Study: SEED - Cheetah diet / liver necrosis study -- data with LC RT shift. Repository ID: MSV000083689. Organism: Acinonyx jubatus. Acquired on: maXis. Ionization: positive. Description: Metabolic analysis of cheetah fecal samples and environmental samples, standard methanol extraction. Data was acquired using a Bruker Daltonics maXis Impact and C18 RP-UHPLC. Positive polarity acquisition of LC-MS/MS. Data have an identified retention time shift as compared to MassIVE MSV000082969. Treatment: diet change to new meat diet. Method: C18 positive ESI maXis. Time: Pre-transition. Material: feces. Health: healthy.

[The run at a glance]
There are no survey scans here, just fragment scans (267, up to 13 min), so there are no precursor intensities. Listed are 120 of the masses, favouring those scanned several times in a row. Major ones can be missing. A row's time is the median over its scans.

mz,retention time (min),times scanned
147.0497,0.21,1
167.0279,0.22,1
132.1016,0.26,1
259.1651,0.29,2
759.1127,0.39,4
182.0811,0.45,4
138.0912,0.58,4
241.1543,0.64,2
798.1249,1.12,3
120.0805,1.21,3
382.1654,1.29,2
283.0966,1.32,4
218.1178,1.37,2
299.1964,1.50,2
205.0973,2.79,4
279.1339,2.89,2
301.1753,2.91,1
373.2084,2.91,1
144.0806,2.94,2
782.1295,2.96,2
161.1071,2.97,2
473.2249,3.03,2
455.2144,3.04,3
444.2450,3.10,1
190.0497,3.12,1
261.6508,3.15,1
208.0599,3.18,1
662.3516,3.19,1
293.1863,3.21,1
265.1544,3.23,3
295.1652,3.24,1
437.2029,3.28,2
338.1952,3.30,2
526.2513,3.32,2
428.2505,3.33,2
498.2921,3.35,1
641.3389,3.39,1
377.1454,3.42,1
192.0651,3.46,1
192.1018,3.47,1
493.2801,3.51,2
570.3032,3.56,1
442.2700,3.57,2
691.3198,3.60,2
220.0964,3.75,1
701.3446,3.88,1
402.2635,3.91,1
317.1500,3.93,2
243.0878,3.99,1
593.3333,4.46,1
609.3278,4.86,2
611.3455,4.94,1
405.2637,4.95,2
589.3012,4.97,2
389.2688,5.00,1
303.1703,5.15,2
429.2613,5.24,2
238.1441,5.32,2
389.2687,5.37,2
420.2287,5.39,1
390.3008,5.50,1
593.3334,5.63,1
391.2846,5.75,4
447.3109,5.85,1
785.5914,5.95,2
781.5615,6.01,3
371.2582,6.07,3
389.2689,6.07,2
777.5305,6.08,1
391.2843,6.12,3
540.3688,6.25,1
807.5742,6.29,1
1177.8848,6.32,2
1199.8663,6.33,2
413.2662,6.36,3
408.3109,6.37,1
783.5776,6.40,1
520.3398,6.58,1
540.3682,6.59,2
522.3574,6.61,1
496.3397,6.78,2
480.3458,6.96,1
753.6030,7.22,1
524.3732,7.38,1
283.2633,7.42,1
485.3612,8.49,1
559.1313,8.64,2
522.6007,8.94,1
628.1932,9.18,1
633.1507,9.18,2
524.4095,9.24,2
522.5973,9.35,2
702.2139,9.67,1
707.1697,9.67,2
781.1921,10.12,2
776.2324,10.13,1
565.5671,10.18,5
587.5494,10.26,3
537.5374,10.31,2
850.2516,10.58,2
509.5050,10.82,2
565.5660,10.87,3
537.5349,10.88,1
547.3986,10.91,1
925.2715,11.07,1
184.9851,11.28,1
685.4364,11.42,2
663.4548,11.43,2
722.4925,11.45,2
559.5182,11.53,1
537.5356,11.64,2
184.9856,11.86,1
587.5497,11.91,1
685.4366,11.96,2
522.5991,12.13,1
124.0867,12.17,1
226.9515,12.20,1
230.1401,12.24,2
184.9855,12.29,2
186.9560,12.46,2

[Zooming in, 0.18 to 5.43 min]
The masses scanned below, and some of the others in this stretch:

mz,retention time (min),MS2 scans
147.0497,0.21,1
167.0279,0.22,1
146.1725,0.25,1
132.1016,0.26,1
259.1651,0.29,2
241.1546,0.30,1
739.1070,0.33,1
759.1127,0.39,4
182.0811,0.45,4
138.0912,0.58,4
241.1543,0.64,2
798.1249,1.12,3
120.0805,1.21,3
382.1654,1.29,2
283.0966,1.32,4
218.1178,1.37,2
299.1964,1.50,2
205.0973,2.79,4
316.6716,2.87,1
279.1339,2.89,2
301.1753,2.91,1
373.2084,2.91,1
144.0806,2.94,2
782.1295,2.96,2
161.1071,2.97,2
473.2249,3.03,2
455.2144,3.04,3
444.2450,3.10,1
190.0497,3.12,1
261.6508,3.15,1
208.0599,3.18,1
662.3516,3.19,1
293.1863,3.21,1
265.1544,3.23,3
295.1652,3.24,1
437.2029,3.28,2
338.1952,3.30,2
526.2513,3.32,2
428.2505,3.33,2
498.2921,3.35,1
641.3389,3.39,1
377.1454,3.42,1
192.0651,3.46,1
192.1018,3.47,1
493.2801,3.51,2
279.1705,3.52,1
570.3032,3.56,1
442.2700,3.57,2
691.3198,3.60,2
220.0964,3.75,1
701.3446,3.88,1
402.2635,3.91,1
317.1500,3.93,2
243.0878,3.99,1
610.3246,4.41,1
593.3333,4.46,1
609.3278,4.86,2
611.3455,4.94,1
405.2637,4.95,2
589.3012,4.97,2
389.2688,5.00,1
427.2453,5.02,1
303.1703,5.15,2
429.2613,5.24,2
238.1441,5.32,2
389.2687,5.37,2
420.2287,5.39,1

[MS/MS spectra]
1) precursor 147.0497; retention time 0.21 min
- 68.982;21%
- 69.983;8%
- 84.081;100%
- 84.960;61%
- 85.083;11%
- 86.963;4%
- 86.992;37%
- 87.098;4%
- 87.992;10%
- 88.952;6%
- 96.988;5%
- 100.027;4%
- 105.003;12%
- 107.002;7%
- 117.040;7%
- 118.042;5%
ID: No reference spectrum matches. No formula scored well. Mass differences fit C3H6 to 105.003.

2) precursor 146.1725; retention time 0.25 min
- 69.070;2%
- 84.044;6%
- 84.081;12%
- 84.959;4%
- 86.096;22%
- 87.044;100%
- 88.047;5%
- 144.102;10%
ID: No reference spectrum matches. No formula scored well.

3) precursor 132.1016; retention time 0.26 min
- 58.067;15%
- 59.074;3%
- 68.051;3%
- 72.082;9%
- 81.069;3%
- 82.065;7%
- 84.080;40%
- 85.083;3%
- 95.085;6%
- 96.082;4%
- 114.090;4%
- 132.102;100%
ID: Composition C6H14NO2+; not identified further. A better scan would help confirm this.
Peak formulas, by exact mass:
  132.102 C6H14NO2+ (precursor)
  114.090 C6H12NO+ (loss of H2O)
  84.080 C5H10N+ (loss of CH4O2)
  82.065 C5H8N+

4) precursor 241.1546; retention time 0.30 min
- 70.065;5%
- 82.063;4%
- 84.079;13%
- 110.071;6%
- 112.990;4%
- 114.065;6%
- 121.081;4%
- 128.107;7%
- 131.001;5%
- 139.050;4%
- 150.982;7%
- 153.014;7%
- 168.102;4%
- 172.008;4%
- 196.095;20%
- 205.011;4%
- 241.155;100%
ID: Composition C12H21N2O3+; not identified further. A better scan would help confirm this.

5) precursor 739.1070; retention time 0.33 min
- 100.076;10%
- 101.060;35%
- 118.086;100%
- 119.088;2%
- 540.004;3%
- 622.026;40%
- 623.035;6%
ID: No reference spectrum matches. No formula scored well. Fragments with one fitting formula: 118.086 C5H12NO2+, 101.060 C5H9O2+, 100.076 C5H10NO+.

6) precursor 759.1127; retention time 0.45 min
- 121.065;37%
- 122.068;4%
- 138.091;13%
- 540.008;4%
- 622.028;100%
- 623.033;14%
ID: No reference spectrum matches. No formula scored well. Fragments with one fitting formula: 138.091 C8H12NO+, 121.065 C8H9O+.

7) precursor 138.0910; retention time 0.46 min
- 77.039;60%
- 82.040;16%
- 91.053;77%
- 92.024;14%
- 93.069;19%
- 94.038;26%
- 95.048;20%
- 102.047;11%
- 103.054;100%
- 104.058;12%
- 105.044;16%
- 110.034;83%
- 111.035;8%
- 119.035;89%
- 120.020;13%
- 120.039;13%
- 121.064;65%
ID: Composition C8H12NO+; not identified further.

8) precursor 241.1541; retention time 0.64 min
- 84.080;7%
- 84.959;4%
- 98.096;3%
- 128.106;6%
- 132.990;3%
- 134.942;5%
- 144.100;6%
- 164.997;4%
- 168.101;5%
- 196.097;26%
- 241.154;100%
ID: Tentative composition C12H21N2O3+. A better scan would help confirm this.

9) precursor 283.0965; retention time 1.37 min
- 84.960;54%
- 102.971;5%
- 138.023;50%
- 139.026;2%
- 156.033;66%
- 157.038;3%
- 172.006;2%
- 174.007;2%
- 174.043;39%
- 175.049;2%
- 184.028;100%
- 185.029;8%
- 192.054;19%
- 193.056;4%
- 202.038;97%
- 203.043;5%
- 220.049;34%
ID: Probably not a sample metabolite as such: calcium adduct ion, CaC11H19N2O4+.

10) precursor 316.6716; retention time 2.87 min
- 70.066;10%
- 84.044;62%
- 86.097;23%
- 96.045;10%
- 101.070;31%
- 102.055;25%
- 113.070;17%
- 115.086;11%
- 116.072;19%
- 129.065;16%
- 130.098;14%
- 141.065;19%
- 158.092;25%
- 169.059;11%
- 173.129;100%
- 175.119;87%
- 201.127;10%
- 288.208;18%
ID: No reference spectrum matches. No formula scored well. Fragments with one fitting formula: 115.086 C5H11N2O+, 102.055 C4H8NO2+, 96.045 C5H6NO+, 84.044 C4H6NO+, 70.066 C4H8N+.

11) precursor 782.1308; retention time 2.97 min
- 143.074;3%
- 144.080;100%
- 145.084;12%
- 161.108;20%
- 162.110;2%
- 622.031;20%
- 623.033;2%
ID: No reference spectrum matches. No formula scored well. Fragments with one fitting formula: 161.108 C10H13N2+, 144.080 C10H10N+.

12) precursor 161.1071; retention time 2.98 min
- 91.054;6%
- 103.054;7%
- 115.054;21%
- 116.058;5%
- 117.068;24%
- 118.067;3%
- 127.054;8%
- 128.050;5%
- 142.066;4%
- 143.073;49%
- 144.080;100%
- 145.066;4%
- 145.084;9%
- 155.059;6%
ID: Likely Tryptamine, NCCc1c[nH]c2ccccc12 (C10H12N2, [M+H]+). Likely class: Indoles and derivatives.
Peak formulas, by exact mass:
  144.080 C10H10N+ (loss of NH3)
  143.073 C10H9N+•
  115.054 C9H7+ (loss of CH6N2)
  103.054 C8H7+ (loss of C2H6N2)
  91.054 C7H7+ (loss of C3H6N2)
Ranked candidates for C10H12N2 [M+H]+:
  Tryptamine, NCCc1c[nH]c2ccccc12: 83%
  not listed: 17%

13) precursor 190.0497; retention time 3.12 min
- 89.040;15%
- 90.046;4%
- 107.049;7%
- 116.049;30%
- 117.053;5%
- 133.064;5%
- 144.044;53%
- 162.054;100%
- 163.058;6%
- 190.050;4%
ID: Likely Kynurenic acid, O=C(O)c1cc(=O)c2ccccc2[nH]1 (C10H7NO3, [M+H]+).
Peak formulas, by exact mass:
  190.050 C10H8NO3+ (precursor)
  162.054 C9H8NO2+ (loss of CO)
  144.044 C9H6NO+ (loss of CH2O2)
  116.049 C8H6N+ (loss of C2H2O3)
  107.049 C7H7O+ (loss of C3HNO2)
Ranked candidates for C10H7NO3 [M+H]+:
  Kynurenic acid, O=C(O)c1cc(=O)c2ccccc2[nH]1: 78%
  8-hydroxy-2-quinolinecarboxylic acid, O=C(O)c1ccc2cccc(O)c2n1: 5%
  not listed: 17%

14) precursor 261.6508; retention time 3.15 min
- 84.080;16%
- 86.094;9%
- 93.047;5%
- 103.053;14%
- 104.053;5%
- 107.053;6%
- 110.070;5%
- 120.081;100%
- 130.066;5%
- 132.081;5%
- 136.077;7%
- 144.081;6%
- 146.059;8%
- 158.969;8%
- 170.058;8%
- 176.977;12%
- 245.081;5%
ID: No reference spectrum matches. No formula scored well.

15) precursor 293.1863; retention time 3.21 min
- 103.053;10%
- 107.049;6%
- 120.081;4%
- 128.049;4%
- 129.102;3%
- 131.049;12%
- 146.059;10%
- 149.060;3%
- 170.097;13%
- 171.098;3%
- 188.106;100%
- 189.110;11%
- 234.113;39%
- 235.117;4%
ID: Composition C16H25N2O3+; not identified further. Likely class: Carboxylic acids and derivatives. A better scan would help confirm this.
Peak formulas, by exact mass:
  188.106 C12H14NO+
  131.049 C9H7O+
  107.049 C7H7O+

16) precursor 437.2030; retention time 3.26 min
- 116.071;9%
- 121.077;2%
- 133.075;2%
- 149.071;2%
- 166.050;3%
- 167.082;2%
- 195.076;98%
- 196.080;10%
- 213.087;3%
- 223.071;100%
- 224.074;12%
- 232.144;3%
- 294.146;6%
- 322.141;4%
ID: Tentative composition C20H29N4O7+.
Peak formulas, by exact mass:
  223.071 C10H11N2O4+
  195.076 C9H11N2O3+
  116.071 C5H10NO2+

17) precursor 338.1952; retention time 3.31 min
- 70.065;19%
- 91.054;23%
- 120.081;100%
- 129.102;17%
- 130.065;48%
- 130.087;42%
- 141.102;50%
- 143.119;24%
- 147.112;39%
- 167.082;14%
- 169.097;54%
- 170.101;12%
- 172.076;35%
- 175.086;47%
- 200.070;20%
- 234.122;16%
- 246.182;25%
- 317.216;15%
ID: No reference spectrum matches. No formula scored well. Fragments with one fitting formula: 147.112 C6H15N2O2+, 141.102 C7H13N2O+, 130.087 C6H12NO2+, 130.065 C9H8N+, 129.102 C6H13N2O+, 120.081 C8H10N+, 91.054 C7H7+, 70.065 C4H8N+.

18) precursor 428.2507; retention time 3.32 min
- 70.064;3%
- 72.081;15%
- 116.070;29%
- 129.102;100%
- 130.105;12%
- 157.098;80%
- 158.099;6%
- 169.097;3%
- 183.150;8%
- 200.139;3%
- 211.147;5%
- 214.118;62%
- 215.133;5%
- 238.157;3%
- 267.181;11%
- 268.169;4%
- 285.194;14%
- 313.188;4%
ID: [M+H]+ of C19H33N5O6; a weak lead is CC(C)C(NC(=O)CN)C(=O)NCC(=O)NC(C(=O)N1CCCC1C(=O)O)C(C)C or something close to it. Likely class: Polypeptides.
Peak formulas, by exact mass:
  214.118 C9H16N3O3+
  211.147 C16H19+
  157.098 C7H13N2O2+
  129.102 C6H13N2O+
  116.070 C5H10NO2+
  72.081 C4H10N+

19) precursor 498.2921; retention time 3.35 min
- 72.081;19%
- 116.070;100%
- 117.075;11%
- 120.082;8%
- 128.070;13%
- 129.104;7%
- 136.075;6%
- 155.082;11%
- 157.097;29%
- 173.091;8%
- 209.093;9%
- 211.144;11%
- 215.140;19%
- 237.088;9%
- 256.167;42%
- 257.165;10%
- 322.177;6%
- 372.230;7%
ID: Ion C23H40N5O7+, likely [M+H]+ of C23H39N5O7; structure open. Likely class: Carboxylic acids and derivatives.
Peak formulas, by exact mass:
  257.165 C16H21N2O+
  215.140 C10H19N2O3+
  211.144 C11H19N2O2+
  209.093 C10H13N2O3+
  173.091 C7H13N2O3+
  157.097 C7H13N2O2+
  155.082 C7H11N2O2+
  136.075 C8H10NO+
  128.070 C6H10NO2+
  116.070 C5H10NO2+
  72.081 C4H10N+

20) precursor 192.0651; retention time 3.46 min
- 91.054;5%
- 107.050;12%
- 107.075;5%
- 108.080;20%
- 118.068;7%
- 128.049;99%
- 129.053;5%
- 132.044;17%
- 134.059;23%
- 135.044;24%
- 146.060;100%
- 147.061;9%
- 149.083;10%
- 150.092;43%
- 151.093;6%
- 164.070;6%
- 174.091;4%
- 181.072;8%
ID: Ion C10H10NO3+, likely [M+H]+ of C10H9NO3; structure open. A better scan would help confirm this.
Peak formulas, by exact mass:
  164.070 C9H10NO2+ (loss of CO)
  146.060 C9H8NO+ (loss of CH2O2)
  135.044 C8H7O2+ (loss of C2H3NO)
  134.059 C8H8NO+ (loss of C2H2O2)
  132.044 C8H6NO+ (loss of C2H4O2)
  128.049 C9H6N+ (loss of CH2O2 + H2O)
  108.080 C7H10N+ (loss of C3O3)
  91.054 C7H7+

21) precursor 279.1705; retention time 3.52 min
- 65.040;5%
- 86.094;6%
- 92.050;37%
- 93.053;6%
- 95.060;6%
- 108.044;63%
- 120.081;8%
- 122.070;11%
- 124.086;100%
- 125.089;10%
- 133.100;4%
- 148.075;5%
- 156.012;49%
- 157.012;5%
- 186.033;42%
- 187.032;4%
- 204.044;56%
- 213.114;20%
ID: Tentative composition C15H23N2O3+. Much of the strong signal is not assigned to this ion.

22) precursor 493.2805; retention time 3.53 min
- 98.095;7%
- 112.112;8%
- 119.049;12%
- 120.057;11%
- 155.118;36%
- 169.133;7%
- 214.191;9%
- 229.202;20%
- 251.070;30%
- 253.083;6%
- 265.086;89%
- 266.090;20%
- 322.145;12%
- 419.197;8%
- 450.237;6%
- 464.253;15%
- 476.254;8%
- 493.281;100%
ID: [M+H]+ of C28H36N4O4; a weak lead is O=C1C2c3cc(ccc3OC2c2ccc(O)cc2)C2CC(O)=NCCCN1CCCCNCCCN2 or something close to it.
Peak formulas, by exact mass:
  493.281 C28H37N4O4+ (precursor)
  476.254 C28H34N3O4+ (loss of NH3)
  464.253 C27H34N3O4+ (loss of CH3N)
  450.237 C26H32N3O4+ (loss of C2H5N)
  419.197 C25H27N2O4+ (loss of C3H10N2)
  265.086 C17H13O3+
  251.070 C16H11O3+
  229.202 C11H25N4O+
  214.191 C11H24N3O+
  169.133 C9H17N2O+
  155.118 C8H15N2O+
  120.057 C8H8O+•
  119.049 C8H7O+
  112.112 C7H14N+
Ranked candidates for C28H36N4O4 [M+H]+:
  O=C1C2c3cc(ccc3OC2c2ccc(O)cc2)C2CC(O)=NCCCN1CCCCNCCCN2: 35%
  O=C1CC2NCCCNCCCCN(CCCN1)C(=O)C=Cc1ccc(O)c(c1)Oc1ccc2cc1: 12%
  O=C1CC2NCCCNCCCCN(CCCN1)C(=O)C1c3c(cccc32)OC1c1ccc(O)cc1: 11%
  O=C1CC2NCCCCNCCCN(CCCN1)C(=O)C1c3cc2ccc3OC1c1ccc(O)cc1: 6%
  not listed: 36%

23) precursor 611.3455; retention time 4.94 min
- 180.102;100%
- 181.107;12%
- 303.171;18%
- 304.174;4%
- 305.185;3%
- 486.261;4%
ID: Ion C33H47N4O7+, likely [M+H]+ of C33H46N4O7; structure open. Likely class: Tetrapyrroles and derivatives.
Peak formulas, by exact mass:
  303.171 C17H23N2O3+
  180.102 C10H14NO2+

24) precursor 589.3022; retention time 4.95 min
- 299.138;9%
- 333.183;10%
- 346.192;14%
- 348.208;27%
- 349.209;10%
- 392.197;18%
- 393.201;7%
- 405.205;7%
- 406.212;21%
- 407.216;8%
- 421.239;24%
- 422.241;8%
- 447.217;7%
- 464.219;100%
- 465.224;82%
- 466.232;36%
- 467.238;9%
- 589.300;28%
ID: Ion C33H41N4O6+, likely [M+H]+ of C33H40N4O6; structure open. Likely class: Tetrapyrroles and derivatives.
Peak formulas, by exact mass:
  589.300 C33H41N4O6+ (precursor)
  466.232 C26H32N3O5+
  465.224 C26H31N3O5+•
  447.217 C28H31O5+
  406.212 C24H28N3O3+
  405.205 C26H29O4+
  392.197 C23H26N3O3+
  299.138 C17H19N2O3+
Ranked candidates for C33H40N4O6 [M+H]+:
  CC=C1C(=CC2=NC(=Cc3[nH]c(CC4NC(=O)C(CC)=C4C)c(C)c3CCC(=O)O)C(CCC(=O)O)=C2C)NC(=O)C1C (in silico): 13%
  not listed: 87%

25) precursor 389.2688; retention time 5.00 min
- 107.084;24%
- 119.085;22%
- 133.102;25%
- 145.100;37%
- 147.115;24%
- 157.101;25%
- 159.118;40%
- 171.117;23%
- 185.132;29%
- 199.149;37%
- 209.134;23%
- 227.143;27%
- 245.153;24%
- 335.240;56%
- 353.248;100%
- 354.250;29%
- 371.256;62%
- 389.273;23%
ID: Ion C24H37O4+, likely [M+H-2H2O]+ of C24H40O6; structure open. Likely class: Steroids and steroid derivatives.
Peak formulas, by exact mass:
  371.256 C24H35O3+ (loss of H2O)
  353.248 C24H33O2+ (loss of 2 H2O)
  245.153 C16H21O2+
  227.143 C16H19O+
  199.149 C15H19+
  185.132 C14H17+
  171.117 C13H15+
  157.101 C12H13+
  133.102 C10H13+
  119.085 C9H11+
Ranked candidates:
  3beta,7alpha,12alpha-Trihydroxychol-5-en-24-oic Acid, CC(CCC(=O)O)C1CCC2C3C(O)C=C4CC(O)CCC4(C)C3CC(O)C12C as [M+H-H2O]+: 11%
  CC(CCC(=O)O)C1CCC2C3C(O)C(O)C4CC(O)CCC4(C)C3CC(O)C12C as [M+H-2H2O]+: 5%
  CC(CCC(=O)O)C1CCC2C3C(=O)C(O)C4CC(O)CCC4(C)C3CCC12C as [M+H-H2O]+: 4%
  not listed: 80%

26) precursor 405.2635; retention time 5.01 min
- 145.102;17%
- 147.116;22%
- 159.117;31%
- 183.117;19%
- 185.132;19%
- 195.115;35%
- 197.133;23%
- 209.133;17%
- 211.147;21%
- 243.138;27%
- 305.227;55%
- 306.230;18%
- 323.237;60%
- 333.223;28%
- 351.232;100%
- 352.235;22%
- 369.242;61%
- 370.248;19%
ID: C24H36O5, seen as [M+H]+. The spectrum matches 3a-7,12-diketo-cholanic-acid, CC(CCC(=O)O)C1CCC2C3C(=O)CC4CC(O)CCC4(C)C3CC(=O)C12C (MSI level 2).
Peak formulas, by exact mass:
  369.242 C24H33O3+ (loss of 2 H2O)
  351.232 C24H31O2+ (loss of 3 H2O)
  323.237 C23H31O+
  243.138 C16H19O2+
  211.147 C16H19+
  197.133 C15H17+
  185.132 C14H17+
  183.117 C14H15+
  159.117 C12H15+
  147.116 C11H15+

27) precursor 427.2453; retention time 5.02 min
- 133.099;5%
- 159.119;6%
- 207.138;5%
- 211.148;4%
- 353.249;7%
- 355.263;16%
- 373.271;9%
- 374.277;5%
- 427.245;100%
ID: Appears at about the same time as scan 26, and the two masses fit one molecule, C24H36O5, as [M+H]+ there and [M+Na]+ here. That would make the ion C24H36NaO5+.
Peak formulas, by exact mass:
  427.245 C24H36NaO5+ (precursor)
  211.148 C16H19+
  207.138 C13H19O2+
Ranked candidates for C24H36O5 [M+Na]+:
  COC(=O)CC1C(Cc2cc(OC)c(C(C)C)c(OC)c2OC)=CCCC1(C)C: 17%
  not listed: 83%

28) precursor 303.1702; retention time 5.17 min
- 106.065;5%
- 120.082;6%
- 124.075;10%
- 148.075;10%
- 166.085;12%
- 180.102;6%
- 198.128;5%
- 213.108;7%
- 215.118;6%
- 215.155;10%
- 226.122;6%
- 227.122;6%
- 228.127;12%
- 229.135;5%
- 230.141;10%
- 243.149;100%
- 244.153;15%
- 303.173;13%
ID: [M+H]+ of C17H22N2O3; a weak lead is CCC1=C(C)C(=O)NC1=Cc1[nH]c(C)c(CCC(=O)O)c1C or something close to it.
Peak formulas, by exact mass:
  303.173 C17H23N2O3+ (precursor)
  243.149 C15H19N2O+ (loss of C2H4O2)
  226.122 C15H16NO+ (loss of C2H7NO2)
  215.118 C13H15N2O+ (loss of C4H8O2)
  198.128 C14H16N+
  180.102 C10H14NO2+
  166.085 C9H12NO2+
  148.075 C9H10NO+
  124.075 C7H10NO+
  106.065 C7H8N+
Ranked candidates for C17H22N2O3 [M+H]+:
  CCC1=C(C)C(=O)NC1=Cc1[nH]c(C)c(CCC(=O)O)c1C: 20%
  CCC1=C(CC)C(=Cc2[nH]cc(CCC(=O)O)c2C)NC1=O: 4%
  CCC1=C(C)C(=O)NC1=Cc1cc(C)c(CCCC(=O)O)[nH]1: 3%
  not listed: 73%

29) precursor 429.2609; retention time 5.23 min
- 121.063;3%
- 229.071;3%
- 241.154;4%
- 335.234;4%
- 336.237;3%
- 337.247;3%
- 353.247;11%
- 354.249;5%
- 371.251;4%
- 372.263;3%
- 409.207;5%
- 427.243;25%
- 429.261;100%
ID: Composition C24H38NaO5+; not identified further. A better scan would help confirm this.

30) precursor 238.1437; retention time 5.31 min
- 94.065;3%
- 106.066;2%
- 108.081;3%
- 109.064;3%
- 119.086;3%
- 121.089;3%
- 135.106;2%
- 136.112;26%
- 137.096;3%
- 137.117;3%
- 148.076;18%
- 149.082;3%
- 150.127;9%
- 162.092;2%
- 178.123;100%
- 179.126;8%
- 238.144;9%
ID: Ion C13H20NO3+, likely [M+H]+ of C13H19NO3; structure open.
Peak formulas, by exact mass:
  238.144 C13H20NO3+ (precursor)
  178.123 C11H16NO+ (loss of C2H4O2)
  150.127 C10H16N+ (loss of C3H4O3)
  148.076 C9H10NO+ (loss of C4H10O2)
  136.112 C9H14N+

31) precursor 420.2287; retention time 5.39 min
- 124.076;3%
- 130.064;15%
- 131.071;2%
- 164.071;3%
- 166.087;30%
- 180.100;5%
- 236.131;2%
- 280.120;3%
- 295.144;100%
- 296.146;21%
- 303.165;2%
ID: Tentative composition C25H30N3O3+.
Peak formulas, by exact mass:
  295.144 C18H19N2O2+
  166.087 C9H12NO2+
  130.064 C9H8N+

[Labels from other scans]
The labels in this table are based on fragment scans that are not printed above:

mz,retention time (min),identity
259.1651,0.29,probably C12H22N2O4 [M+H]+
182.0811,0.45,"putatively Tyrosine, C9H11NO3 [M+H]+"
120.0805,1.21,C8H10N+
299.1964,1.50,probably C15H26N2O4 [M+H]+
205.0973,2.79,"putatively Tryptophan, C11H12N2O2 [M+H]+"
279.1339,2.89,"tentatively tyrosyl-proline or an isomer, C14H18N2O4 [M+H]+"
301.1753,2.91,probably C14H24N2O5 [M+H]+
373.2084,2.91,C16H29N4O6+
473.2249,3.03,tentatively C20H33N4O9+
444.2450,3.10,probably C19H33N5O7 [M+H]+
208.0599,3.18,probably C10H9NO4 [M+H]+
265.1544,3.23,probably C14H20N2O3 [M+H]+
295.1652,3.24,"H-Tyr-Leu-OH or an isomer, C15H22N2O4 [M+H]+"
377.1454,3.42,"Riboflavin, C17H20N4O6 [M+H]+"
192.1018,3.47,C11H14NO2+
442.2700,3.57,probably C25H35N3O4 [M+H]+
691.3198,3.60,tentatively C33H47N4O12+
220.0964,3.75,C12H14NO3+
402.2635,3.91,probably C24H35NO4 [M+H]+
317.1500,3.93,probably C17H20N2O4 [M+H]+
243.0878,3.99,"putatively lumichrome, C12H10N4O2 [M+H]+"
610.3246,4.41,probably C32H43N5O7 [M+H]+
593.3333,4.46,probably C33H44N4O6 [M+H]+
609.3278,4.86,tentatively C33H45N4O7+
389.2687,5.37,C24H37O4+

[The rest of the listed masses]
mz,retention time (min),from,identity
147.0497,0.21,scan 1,unknown
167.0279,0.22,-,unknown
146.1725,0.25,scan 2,unknown
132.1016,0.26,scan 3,probably C6H14NO2+
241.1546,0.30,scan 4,probably C12H21N2O3+
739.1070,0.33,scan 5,unknown
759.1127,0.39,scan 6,unknown
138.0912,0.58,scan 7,probably C8H12NO+
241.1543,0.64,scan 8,tentatively C12H21N2O3+
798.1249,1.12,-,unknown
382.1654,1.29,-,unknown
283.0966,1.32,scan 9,probably a calcium adduct ion
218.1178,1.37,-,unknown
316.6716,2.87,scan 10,unknown
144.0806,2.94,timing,probably [M+H-NH3]+ of the molecule that gives 161.1071 (likely Tryptamine)
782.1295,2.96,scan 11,unknown
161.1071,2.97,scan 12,"likely Tryptamine, C10H12N2 [M+H]+"
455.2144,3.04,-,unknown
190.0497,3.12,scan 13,"likely Kynurenic acid, C10H7NO3 [M+H]+"
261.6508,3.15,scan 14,unknown
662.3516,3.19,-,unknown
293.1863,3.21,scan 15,probably C16H25N2O3+
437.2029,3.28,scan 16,tentatively C20H29N4O7+
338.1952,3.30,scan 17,unknown
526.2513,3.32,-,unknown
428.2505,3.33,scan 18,"tentatively CC(C)C(NC(=O)CN)C(=O)NCC(=O)NC(C(=O)N1CCCC1C(=O)O)C(C)C or an isomer, C19H33N5O6 [M+H]+"
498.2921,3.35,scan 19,probably C23H39N5O7 [M+H]+
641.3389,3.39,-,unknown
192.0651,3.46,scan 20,probably C10H9NO3 [M+H]+
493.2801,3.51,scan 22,"tentatively O=C1C2c3cc(ccc3OC2c2ccc(O)cc2)C2CC(O)=NCCCN1CCCCNCCCN2 or an isomer, C28H36N4O4 [M+H]+"
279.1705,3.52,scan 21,tentatively C15H23N2O3+ (the spectrum may be mixed)
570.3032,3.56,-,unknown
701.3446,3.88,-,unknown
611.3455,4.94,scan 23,probably C33H46N4O7 [M+H]+
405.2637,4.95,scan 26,"putatively 3a-7,12-diketo-cholanic-acid, C24H36O5 [M+H]+"
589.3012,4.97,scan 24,probably C33H40N4O6 [M+H]+
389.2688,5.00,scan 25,probably C24H40O6 [M+H-2H2O]+
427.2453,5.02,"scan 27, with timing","probably [M+Na]+ of the molecule that gives 405.2637 (putatively 3a-7,12-diketo-cholanic-acid)"
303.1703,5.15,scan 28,"tentatively CCC1=C(C)C(=O)NC1=Cc1[nH]c(C)c(CCC(=O)O)c1C or an isomer, C17H22N2O3 [M+H]+"
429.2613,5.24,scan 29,probably C24H38NaO5+
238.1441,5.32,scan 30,probably C13H19NO3 [M+H]+
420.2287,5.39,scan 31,tentatively C25H30N3O3+

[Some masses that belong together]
- At 2.97 min, 2 masses probably come from one molecule, likely Tryptamine (C10H12N2): 161.1071 [M+H]+ and 144.0806 [M+H-NH3]+.
- At 4.95 min, 2 masses probably come from one molecule, putatively 3a-7,12-diketo-cholanic-acid (C24H36O5): 405.2637 [M+H]+ and 427.2453 [M+Na]+.